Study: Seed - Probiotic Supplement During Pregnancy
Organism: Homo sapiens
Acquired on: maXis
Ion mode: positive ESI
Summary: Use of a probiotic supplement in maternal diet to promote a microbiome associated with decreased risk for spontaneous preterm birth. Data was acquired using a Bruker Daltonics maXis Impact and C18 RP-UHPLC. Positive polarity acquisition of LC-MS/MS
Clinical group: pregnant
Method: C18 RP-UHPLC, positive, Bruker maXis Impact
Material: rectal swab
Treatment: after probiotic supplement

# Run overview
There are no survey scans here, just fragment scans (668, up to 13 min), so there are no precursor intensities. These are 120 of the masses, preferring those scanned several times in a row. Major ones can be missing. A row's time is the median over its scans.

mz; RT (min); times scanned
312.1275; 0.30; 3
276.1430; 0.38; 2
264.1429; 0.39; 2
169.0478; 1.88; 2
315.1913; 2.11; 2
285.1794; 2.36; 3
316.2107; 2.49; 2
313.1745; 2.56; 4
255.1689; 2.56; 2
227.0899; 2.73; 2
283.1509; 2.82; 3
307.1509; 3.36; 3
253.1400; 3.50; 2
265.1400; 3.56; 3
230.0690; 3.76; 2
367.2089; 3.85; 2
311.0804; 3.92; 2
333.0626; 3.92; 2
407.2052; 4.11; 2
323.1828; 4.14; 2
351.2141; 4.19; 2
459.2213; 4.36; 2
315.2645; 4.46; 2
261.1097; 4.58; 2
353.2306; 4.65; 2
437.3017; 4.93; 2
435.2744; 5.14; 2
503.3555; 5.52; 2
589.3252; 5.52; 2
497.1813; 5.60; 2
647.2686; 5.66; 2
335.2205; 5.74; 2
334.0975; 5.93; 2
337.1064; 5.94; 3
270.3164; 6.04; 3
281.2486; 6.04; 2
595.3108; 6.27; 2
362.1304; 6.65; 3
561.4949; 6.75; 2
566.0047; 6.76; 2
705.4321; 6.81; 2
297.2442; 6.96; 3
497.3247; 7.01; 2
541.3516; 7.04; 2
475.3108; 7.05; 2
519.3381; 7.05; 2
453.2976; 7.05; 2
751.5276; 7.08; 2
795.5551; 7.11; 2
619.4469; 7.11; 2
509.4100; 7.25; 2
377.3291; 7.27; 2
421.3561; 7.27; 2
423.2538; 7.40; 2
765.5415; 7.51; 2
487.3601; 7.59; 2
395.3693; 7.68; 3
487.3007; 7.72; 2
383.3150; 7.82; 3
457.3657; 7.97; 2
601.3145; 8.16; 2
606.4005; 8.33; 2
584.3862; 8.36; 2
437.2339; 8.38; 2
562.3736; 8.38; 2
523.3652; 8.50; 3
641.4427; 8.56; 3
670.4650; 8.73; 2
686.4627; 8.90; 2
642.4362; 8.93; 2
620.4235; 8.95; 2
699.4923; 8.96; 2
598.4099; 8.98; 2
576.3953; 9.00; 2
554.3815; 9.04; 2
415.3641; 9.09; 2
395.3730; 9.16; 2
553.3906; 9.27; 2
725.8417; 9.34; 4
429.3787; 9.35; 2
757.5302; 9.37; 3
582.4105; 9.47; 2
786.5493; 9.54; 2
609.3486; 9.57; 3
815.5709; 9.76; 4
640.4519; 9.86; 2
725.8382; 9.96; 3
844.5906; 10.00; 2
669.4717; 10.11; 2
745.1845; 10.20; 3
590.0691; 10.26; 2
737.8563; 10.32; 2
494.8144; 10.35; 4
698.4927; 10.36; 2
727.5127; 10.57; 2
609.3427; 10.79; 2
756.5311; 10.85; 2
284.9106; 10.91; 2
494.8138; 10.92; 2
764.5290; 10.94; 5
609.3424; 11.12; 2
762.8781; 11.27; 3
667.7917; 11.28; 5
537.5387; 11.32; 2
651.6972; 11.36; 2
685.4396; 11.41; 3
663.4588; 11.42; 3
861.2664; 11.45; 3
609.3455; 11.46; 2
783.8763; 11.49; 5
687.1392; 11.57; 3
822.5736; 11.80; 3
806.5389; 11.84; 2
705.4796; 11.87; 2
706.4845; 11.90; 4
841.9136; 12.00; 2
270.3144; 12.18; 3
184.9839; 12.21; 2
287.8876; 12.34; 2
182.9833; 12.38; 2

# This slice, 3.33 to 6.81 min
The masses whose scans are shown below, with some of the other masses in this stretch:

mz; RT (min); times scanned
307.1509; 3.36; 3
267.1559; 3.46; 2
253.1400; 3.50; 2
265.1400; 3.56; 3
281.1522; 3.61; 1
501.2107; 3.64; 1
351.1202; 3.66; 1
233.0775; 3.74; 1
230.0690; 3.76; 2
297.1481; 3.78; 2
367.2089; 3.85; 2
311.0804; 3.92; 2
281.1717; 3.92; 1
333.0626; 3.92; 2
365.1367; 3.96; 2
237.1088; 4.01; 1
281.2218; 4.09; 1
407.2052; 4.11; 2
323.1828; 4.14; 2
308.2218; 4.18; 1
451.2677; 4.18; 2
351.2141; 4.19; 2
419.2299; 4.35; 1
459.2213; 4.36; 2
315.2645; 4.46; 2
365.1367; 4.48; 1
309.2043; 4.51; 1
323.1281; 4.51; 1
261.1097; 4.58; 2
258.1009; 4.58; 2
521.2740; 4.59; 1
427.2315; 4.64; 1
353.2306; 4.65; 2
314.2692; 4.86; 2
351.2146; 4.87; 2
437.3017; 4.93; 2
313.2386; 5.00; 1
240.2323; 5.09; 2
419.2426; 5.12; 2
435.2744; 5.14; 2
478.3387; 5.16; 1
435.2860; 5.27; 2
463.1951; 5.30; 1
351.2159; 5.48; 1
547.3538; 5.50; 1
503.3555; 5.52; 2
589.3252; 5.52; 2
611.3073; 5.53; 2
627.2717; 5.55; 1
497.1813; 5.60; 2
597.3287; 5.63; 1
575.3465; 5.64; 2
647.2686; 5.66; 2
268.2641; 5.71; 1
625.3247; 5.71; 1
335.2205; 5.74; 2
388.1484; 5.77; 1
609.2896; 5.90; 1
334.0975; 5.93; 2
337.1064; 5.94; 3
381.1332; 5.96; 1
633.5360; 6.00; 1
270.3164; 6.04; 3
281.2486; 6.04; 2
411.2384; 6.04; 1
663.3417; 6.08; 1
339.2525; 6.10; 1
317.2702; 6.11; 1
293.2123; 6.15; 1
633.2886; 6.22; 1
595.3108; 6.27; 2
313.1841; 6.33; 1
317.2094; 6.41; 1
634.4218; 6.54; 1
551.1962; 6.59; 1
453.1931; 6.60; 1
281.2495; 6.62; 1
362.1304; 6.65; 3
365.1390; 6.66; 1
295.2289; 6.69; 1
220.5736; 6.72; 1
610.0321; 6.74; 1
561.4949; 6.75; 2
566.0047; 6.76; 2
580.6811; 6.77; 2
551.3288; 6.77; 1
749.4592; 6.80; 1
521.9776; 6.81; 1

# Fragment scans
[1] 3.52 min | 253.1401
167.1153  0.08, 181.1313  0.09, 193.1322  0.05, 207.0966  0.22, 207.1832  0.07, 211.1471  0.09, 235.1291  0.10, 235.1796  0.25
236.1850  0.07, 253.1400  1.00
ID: Precursor loses H2O to 235.1291, C2H6O to 207.0966.

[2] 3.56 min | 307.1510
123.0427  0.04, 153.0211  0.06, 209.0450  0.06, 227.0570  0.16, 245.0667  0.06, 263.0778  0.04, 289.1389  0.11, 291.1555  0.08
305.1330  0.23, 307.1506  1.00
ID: Tentative composition C15H24NaO5+. A better scan would help confirm this.

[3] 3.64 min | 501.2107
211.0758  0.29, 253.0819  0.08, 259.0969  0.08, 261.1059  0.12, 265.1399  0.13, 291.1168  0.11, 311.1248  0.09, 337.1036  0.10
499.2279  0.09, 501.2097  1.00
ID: Tentatively OCC1OC(OC(CCc2ccc(O)cc2)CC(O)CCc2ccc(O)cc2)C(O)C(O)C1O or a related isomer (C25H34O9, [M+Na]+). Another ion of the same compound would help confirm this. Estimated probability 0.54.
Assigned peaks: 501.2097: C25H34NaO9+ (precursor); 337.1036: C18H18NaO5+ loss of C7H16O4; 291.1168: C14H20NaO5+; 261.1059: C13H18NaO4+; 259.0969: C15H15O4+; 211.0758: C14H11O2+

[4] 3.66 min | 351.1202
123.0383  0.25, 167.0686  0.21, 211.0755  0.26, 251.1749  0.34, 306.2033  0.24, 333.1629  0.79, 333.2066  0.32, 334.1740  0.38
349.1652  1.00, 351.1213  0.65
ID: Ion formula C19H20NaO5+; adduct and structure open. Another ion of the same compound would help confirm this.

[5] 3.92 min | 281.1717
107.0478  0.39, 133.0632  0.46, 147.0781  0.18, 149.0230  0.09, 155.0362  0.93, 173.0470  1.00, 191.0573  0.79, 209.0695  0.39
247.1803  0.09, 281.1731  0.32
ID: Tentative composition C16H25O4+. The call may need more than this one scan. Much of the strong signal is not assigned to this ion.

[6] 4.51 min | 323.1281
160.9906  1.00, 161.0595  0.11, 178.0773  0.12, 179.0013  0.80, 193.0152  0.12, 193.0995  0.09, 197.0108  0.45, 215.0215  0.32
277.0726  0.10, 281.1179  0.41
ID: Reads as calcium adduct ion (CaC17H24O2Na+). Estimated probability 0.56.

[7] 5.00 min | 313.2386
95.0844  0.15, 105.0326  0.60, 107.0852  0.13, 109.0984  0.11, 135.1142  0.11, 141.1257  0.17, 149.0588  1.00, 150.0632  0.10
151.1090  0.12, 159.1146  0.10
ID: Tentative composition C18H33O4+. Estimated probability 0.59.
Assigned peaks: 159.1146: C12H15+; 151.1090: C10H15O+ loss of C8H18O3; 149.0588: C9H9O2+; 141.1257: C9H17O+ loss of C9H16O3; 135.1142: C10H15+ loss of C8H18O4; 107.0852: C8H11+; 105.0326: C7H5O+; 95.0844: C7H11+

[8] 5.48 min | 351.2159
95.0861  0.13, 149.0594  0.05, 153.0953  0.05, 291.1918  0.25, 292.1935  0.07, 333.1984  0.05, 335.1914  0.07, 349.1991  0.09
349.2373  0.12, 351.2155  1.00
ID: Precursor loses C2H4O2 to 291.1918. By mass alone: 95.0861 C7H11+.

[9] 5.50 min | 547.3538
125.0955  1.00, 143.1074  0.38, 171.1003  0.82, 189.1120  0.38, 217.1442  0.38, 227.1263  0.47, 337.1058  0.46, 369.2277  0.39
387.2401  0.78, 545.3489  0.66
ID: By mass alone: 143.1074 C8H15O2+.

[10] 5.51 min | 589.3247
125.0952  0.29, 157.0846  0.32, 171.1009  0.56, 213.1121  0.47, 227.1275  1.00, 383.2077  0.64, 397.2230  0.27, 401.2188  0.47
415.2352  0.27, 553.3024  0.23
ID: Tentative composition C29H49O12+.
Assigned peaks: 553.3024: C29H45O10+ loss of 2 H2O; 401.2188: C20H33O8+ loss of C9H16O4; 397.2230: C21H33O7+ loss of C8H16O5; 383.2077: C20H31O7+; 227.1275: C12H19O4+; 213.1121: C11H17O4+; 171.1009: C9H15O3+; 157.0846: C8H13O3+; 125.0952: C8H13O+

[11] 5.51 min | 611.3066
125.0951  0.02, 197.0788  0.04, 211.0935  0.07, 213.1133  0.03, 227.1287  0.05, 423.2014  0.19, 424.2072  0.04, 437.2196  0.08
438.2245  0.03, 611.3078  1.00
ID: Tentative composition C29H48NaO12+.
Assigned peaks: 437.2196: C23H33O8+; 227.1287: C12H19O4+; 213.1133: C11H17O4+; 125.0951: C8H13O+

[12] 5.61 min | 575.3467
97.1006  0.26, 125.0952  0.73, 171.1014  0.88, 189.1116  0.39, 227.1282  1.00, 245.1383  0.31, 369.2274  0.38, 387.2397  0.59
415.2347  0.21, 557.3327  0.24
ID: Tentative composition C29H51O11+.
Assigned peaks: 557.3327: C29H49O10+ loss of H2O; 415.2347: C21H35O8+ loss of C8H16O3; 387.2397: C20H35O7+ loss of C9H16O4; 369.2274: C20H33O6+; 245.1383: C12H21O5+; 227.1282: C12H19O4+; 189.1116: C9H17O4+; 171.1014: C9H15O3+; 125.0952: C8H13O+; 97.1006: C7H13+

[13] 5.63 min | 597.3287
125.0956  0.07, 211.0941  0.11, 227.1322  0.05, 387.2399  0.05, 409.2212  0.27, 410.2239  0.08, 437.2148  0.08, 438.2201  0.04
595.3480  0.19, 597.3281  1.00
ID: Tentative composition C29H50NaO11+.
Assigned peaks: 597.3281: C29H50NaO11+ (precursor); 437.2148: C21H34NaO8+ loss of C8H16O3; 387.2399: C20H35O7+; 125.0956: C8H13O+

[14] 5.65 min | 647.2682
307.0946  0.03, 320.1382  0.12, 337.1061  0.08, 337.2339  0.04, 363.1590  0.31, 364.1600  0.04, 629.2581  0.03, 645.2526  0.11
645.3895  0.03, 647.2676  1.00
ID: Ranked ion formulas (unconfirmed): C28H43N2O15+, score 0.14.

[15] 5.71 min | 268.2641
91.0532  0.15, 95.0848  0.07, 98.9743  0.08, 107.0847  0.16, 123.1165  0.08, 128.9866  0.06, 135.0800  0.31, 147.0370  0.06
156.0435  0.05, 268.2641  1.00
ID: Tentative composition C17H34NO+. A better scan would help confirm this.

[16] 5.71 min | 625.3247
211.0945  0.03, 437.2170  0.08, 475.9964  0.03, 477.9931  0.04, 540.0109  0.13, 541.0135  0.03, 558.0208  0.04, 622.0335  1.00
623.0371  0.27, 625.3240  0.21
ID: Tentative composition C30H50NaO12+. Another ion of the same compound would help confirm this. Much of the strong signal is not assigned to this ion.

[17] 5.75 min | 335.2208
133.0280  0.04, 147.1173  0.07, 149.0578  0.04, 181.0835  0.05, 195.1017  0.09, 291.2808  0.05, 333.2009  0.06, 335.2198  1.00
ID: Tentative composition C20H31O4+. Estimated probability 0.51.
Assigned peaks: 335.2198: C20H31O4+ (precursor); 195.1017: C11H15O3+ loss of C9H16O; 181.0835: C10H13O3+ loss of C10H18O; 149.0578: C9H9O2+ loss of C11H22O2; 147.1173: C11H15+ loss of C9H16O4; 133.0280: C8H5O2+

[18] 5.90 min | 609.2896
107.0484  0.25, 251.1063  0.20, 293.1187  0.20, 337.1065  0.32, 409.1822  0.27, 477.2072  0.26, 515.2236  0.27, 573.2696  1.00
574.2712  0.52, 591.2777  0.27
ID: Precursor loses H2O to 591.2777. Ranked ion formulas (unconfirmed): C29H46NaO12+, score 0.16.

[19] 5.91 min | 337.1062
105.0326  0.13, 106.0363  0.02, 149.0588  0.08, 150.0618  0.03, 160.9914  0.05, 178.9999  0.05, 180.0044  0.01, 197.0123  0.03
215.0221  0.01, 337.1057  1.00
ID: Likely Diethylene glycol dibenzoate, O=C(OCCOCCOC(=O)c1ccccc1)c1ccccc1 (C18H18O5, [M+Na]+). Estimated probability 0.86. Likely class: Benzene and substituted derivatives.
Candidates for C18H18O5 [M+Na]+, with the chance of each: 86% Diethylene glycol dibenzoate, O=C(OCCOCCOC(=O)c1ccccc1)c1ccccc1; 14% not listed
Assigned peaks: 337.1057: C18H18NaO5+ (precursor); 149.0588: C9H9O2+ (piece *CCOC(=O)c1ccccc1); 105.0326: C7H5O+ benzoyl

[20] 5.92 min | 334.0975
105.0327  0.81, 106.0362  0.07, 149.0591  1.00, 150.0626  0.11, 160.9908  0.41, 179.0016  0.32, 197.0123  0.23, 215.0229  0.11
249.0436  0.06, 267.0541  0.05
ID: No annotation.

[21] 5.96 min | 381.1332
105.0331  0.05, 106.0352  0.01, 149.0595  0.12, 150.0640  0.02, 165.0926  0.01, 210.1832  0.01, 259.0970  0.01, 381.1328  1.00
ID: Likely Triethylene glycol dibenzoate, O=C(OCCOCCOCCOC(=O)c1ccccc1)c1ccccc1 (C20H22O6, [M+Na]+). Estimated probability 0.80. Likely class: Benzene and substituted derivatives.
Candidates for C20H22O6 [M+Na]+, with the chance of each: 80% Triethylene glycol dibenzoate, O=C(OCCOCCOCCOC(=O)c1ccccc1)c1ccccc1; 20% not listed
Assigned peaks: 381.1328: C20H22NaO6+ (precursor); 259.0970: C15H15O4+ loss of C5H7NaO2; 149.0595: C9H9O2+ (piece *CCOC(=O)c1ccccc1); 105.0331: C7H5O+ benzoyl

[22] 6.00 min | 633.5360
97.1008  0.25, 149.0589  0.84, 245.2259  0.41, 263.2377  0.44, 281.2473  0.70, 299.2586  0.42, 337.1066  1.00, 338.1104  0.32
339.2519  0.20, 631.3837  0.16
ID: Ion formula C36H73O8+; adduct and structure open. Estimated probability 0.99. Likely class: Fatty Acyls.
Assigned peaks: 339.2519: C20H35O4+; 299.2586: C18H35O3+; 281.2473: C18H33O2+; 263.2377: C18H31O+; 245.2259: C18H29+; 149.0589: C9H9O2+; 97.1008: C7H13+

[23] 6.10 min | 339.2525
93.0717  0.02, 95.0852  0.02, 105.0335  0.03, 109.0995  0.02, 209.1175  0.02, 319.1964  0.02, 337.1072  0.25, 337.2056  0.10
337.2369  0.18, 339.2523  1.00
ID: Ion formula C18H36NaO4+; adduct and structure open. Another ion of the same compound would help confirm this.

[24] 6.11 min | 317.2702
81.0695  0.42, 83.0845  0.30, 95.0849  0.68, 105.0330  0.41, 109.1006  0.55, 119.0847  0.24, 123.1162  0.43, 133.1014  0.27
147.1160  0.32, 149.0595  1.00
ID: Ion formula C18H37O4+; adduct and structure open. Estimated probability 0.98. Likely class: Fatty Acyls.
Assigned peaks: 147.1160: C11H15+; 133.1014: C10H13+; 123.1162: C9H15+; 119.0847: C9H11+; 109.1006: C8H13+; 95.0849: C7H11+; 83.0845: C6H11+; 81.0695: C6H9+

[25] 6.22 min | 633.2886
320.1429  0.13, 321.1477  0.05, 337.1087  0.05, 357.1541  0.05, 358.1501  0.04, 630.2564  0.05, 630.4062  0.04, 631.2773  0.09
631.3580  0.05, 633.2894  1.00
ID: Ranked ion formulas (unconfirmed): C33H45O12+, score 0.13.

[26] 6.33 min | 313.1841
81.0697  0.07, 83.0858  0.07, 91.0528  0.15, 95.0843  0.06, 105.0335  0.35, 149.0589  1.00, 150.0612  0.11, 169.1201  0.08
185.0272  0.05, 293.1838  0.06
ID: Tentative composition C20H25O3+. The call may need more than this one scan. Estimated probability 0.60.
Assigned peaks: 169.1201: C10H17O2+ loss of C10H8O; 149.0589: C9H9O2+ loss of C11H16O; 105.0335: C7H5O+; 95.0843: C7H11+; 91.0528: C7H7+; 83.0858: C6H11+; 81.0697: C6H9+

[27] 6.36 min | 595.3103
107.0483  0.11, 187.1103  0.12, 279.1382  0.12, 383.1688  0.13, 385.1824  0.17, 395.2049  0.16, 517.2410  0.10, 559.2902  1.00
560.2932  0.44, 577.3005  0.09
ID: Tentative composition C38H43O6+. A better scan would help confirm this.

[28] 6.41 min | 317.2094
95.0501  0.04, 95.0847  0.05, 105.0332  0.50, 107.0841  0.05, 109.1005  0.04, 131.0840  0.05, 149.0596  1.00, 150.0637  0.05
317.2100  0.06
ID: Tentative composition C18H30NaO3+. Another ion of the same compound would help confirm this. Estimated probability 0.85.
Assigned peaks: 317.2100: C18H30NaO3+ (precursor); 149.0596: C9H9O2+; 109.1005: C8H13+; 105.0332: C7H5O+; 95.0847: C7H11+

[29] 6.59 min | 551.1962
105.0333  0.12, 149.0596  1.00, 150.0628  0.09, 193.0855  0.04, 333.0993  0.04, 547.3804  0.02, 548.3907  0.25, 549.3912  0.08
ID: C30H31O10+; most likely C30H30O10 as [M+H]+. No structure assigned. Estimated probability 0.90. Likely class: Benzene and substituted derivatives. A better scan would help confirm this.
Candidates for C30H30O10 [M+H]+, with the chance of each: 18% O=C(OCCOCCOC(=O)c1ccccc1C(=O)OCCOCCOC(=O)c1ccccc1)c1ccccc1 (in silico); 82% not listed
Assigned peaks: 193.0855: C11H13O3+; 149.0596: C9H9O2+; 105.0333: C7H5O+

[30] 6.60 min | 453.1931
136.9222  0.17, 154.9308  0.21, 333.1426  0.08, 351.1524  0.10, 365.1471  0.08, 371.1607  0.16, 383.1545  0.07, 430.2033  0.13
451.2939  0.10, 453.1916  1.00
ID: Tentative composition C24H30NaO7+.

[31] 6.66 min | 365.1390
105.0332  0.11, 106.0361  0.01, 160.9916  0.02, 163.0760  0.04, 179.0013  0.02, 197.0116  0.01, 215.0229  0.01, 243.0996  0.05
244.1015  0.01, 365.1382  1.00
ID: [M+Na]+ of C20H22O5; best candidate, uncertain: Di(propylene glycol) dibenzoate, CC(COCC(C)OC(=O)c1ccccc1)OC(=O)c1ccccc1. Estimated probability 0.54. Likely class: Benzene and substituted derivatives.
Candidates for C20H22O5 [M+Na]+, with the chance of each: 54% Di(propylene glycol) dibenzoate, CC(COCC(C)OC(=O)c1ccccc1)OC(=O)c1ccccc1; 16% 2-(2-benzoyloxypropoxy)propyl benzoate, CC(COC(=O)c1ccccc1)OCC(C)OC(=O)c1ccccc1; 7% 2-(1-benzoyloxypropan-2-yloxy)propyl benzoate, CC(COC(=O)c1ccccc1)OC(C)COC(=O)c1ccccc1; 23% not listed
Assigned peaks: 163.0760: C10H11O2+; 105.0332: C7H5O+

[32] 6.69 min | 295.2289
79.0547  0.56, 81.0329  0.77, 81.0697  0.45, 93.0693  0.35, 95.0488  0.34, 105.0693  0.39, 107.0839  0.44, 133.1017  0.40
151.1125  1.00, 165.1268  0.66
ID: A weak lead: FA 18:3;O, C18H30O3, [M+H]+. Estimated probability 0.70.
Assigned peaks: 165.1268: C11H17O+ loss of C7H14O2; 151.1125: C10H15O+ loss of C8H16O2; 133.1017: C10H13+ loss of C8H18O3; 107.0839: C8H11+ loss of C10H20O3; 105.0693: C8H9+ loss of C10H22O3; 95.0488: C6H7O+; 93.0693: C7H9+; 81.0697: C6H9+; 81.0329: C5H5O+; 79.0547: C6H7+

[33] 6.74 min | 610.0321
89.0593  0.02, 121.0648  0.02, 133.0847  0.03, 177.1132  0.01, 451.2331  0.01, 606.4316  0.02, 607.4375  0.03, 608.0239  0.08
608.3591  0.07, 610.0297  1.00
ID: By mass alone: 89.0593 C4H9O2+. Often a marker: 89.0593 (polyethylene glycol unit); isomers are possible.

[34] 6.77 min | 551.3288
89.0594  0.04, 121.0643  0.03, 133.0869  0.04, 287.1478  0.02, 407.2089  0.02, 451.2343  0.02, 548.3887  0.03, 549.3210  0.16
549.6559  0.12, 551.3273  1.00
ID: By mass alone: 89.0594 C4H9O2+. Often a marker: 89.0594 (polyethylene glycol unit); isomers are possible.

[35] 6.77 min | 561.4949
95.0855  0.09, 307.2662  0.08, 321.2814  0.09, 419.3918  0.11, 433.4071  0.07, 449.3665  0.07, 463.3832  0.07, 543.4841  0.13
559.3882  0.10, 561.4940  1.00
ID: Precursor loses H2O to 543.4841. By mass alone: 95.0855 C7H11+.

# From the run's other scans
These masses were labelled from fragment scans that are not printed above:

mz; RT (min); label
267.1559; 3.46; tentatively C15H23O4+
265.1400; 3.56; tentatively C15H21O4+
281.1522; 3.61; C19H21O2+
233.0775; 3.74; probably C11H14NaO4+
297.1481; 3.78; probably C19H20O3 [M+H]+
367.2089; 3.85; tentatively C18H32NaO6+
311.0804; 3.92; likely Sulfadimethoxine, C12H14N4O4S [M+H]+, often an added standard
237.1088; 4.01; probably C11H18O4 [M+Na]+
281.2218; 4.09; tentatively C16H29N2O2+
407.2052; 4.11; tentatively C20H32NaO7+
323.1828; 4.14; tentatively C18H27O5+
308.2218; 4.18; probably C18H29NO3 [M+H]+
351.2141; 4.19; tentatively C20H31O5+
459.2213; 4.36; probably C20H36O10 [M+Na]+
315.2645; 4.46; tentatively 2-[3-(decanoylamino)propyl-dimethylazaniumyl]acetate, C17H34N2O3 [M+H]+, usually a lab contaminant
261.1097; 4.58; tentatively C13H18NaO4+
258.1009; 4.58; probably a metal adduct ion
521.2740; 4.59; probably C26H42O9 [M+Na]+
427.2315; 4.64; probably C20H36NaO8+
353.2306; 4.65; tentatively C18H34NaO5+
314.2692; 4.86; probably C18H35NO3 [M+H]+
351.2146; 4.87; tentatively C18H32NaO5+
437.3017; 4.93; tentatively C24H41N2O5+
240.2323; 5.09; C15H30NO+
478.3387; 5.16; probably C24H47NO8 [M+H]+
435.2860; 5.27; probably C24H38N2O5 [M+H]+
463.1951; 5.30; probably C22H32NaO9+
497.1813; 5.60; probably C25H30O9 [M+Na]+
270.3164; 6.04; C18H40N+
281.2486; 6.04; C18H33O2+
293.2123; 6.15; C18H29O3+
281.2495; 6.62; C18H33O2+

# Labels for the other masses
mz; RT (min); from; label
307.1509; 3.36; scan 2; tentatively C15H24NaO5+
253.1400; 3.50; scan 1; not assigned
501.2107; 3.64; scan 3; tentatively OCC1OC(OC(CCc2ccc(O)cc2)CC(O)CCc2ccc(O)cc2)C(O)C(O)C1O or an isomer, C25H34O9 [M+Na]+
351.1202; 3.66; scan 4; probably C19H20NaO5+
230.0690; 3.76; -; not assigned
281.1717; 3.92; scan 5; tentatively C16H25O4+ (the spectrum may be mixed)
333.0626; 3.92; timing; probably [M+Na]+ of the molecule that gives 311.0804 (likely Sulfadimethoxine), often an added standard
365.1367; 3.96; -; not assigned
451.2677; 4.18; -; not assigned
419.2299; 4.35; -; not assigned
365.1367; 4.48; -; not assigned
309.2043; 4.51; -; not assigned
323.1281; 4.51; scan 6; probably a calcium adduct ion
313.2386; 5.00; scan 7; tentatively C18H33O4+
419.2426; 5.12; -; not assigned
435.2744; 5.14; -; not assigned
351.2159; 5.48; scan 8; not assigned
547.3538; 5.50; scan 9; not assigned
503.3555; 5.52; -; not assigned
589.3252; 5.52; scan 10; tentatively C29H49O12+
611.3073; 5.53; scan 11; tentatively C29H48NaO12+
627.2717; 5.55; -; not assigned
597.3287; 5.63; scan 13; tentatively C29H50NaO11+
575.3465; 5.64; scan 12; tentatively C29H51O11+
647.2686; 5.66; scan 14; not assigned
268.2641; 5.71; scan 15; tentatively C17H34NO+
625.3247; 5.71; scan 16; tentatively C30H50NaO12+ (the spectrum may be mixed)
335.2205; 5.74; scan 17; tentatively C20H31O4+
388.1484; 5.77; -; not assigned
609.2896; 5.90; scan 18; not assigned
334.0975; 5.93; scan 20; not assigned
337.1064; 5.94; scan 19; likely Diethylene glycol dibenzoate, C18H18O5 [M+Na]+, usually a lab contaminant
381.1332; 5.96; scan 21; likely Triethylene glycol dibenzoate, C20H22O6 [M+Na]+, usually a lab contaminant
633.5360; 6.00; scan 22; C36H73O8+
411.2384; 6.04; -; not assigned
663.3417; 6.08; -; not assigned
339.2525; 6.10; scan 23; probably C18H36NaO4+
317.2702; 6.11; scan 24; C18H37O4+
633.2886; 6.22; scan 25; not assigned
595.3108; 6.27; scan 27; tentatively C38H43O6+
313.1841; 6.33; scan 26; tentatively C20H25O3+
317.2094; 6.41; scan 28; tentatively C18H30NaO3+
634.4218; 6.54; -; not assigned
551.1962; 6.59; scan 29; probably C30H30O10 [M+H]+
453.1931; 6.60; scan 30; tentatively C24H30NaO7+
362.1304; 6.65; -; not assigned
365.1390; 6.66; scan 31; tentatively Di(propylene glycol) dibenzoate, C20H22O5 [M+Na]+, usually a lab contaminant
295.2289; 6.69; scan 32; tentatively FA 18:3;O, C18H30O3 [M+H]+
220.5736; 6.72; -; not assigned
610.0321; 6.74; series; likely an ethoxylated polymer, in a series with steps of C2H4O
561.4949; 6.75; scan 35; not assigned
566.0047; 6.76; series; likely an ethoxylated polymer, in a series with steps of C2H4O
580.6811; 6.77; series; likely an ethoxylated polymer, in a series with steps of C2H4O
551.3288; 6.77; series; likely an ethoxylated polymer, in a series with steps of C2H4O
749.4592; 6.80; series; likely an ethoxylated polymer, in a series with steps of C2H4O
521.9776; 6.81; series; likely an ethoxylated polymer, in a series with steps of C2H4O

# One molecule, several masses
- At 3.92 min, 2 masses probably come from one molecule, likely Sulfadimethoxine (C12H14N4O4S), often an added standard: 311.0804 [M+H]+ and 333.0626 [M+Na]+.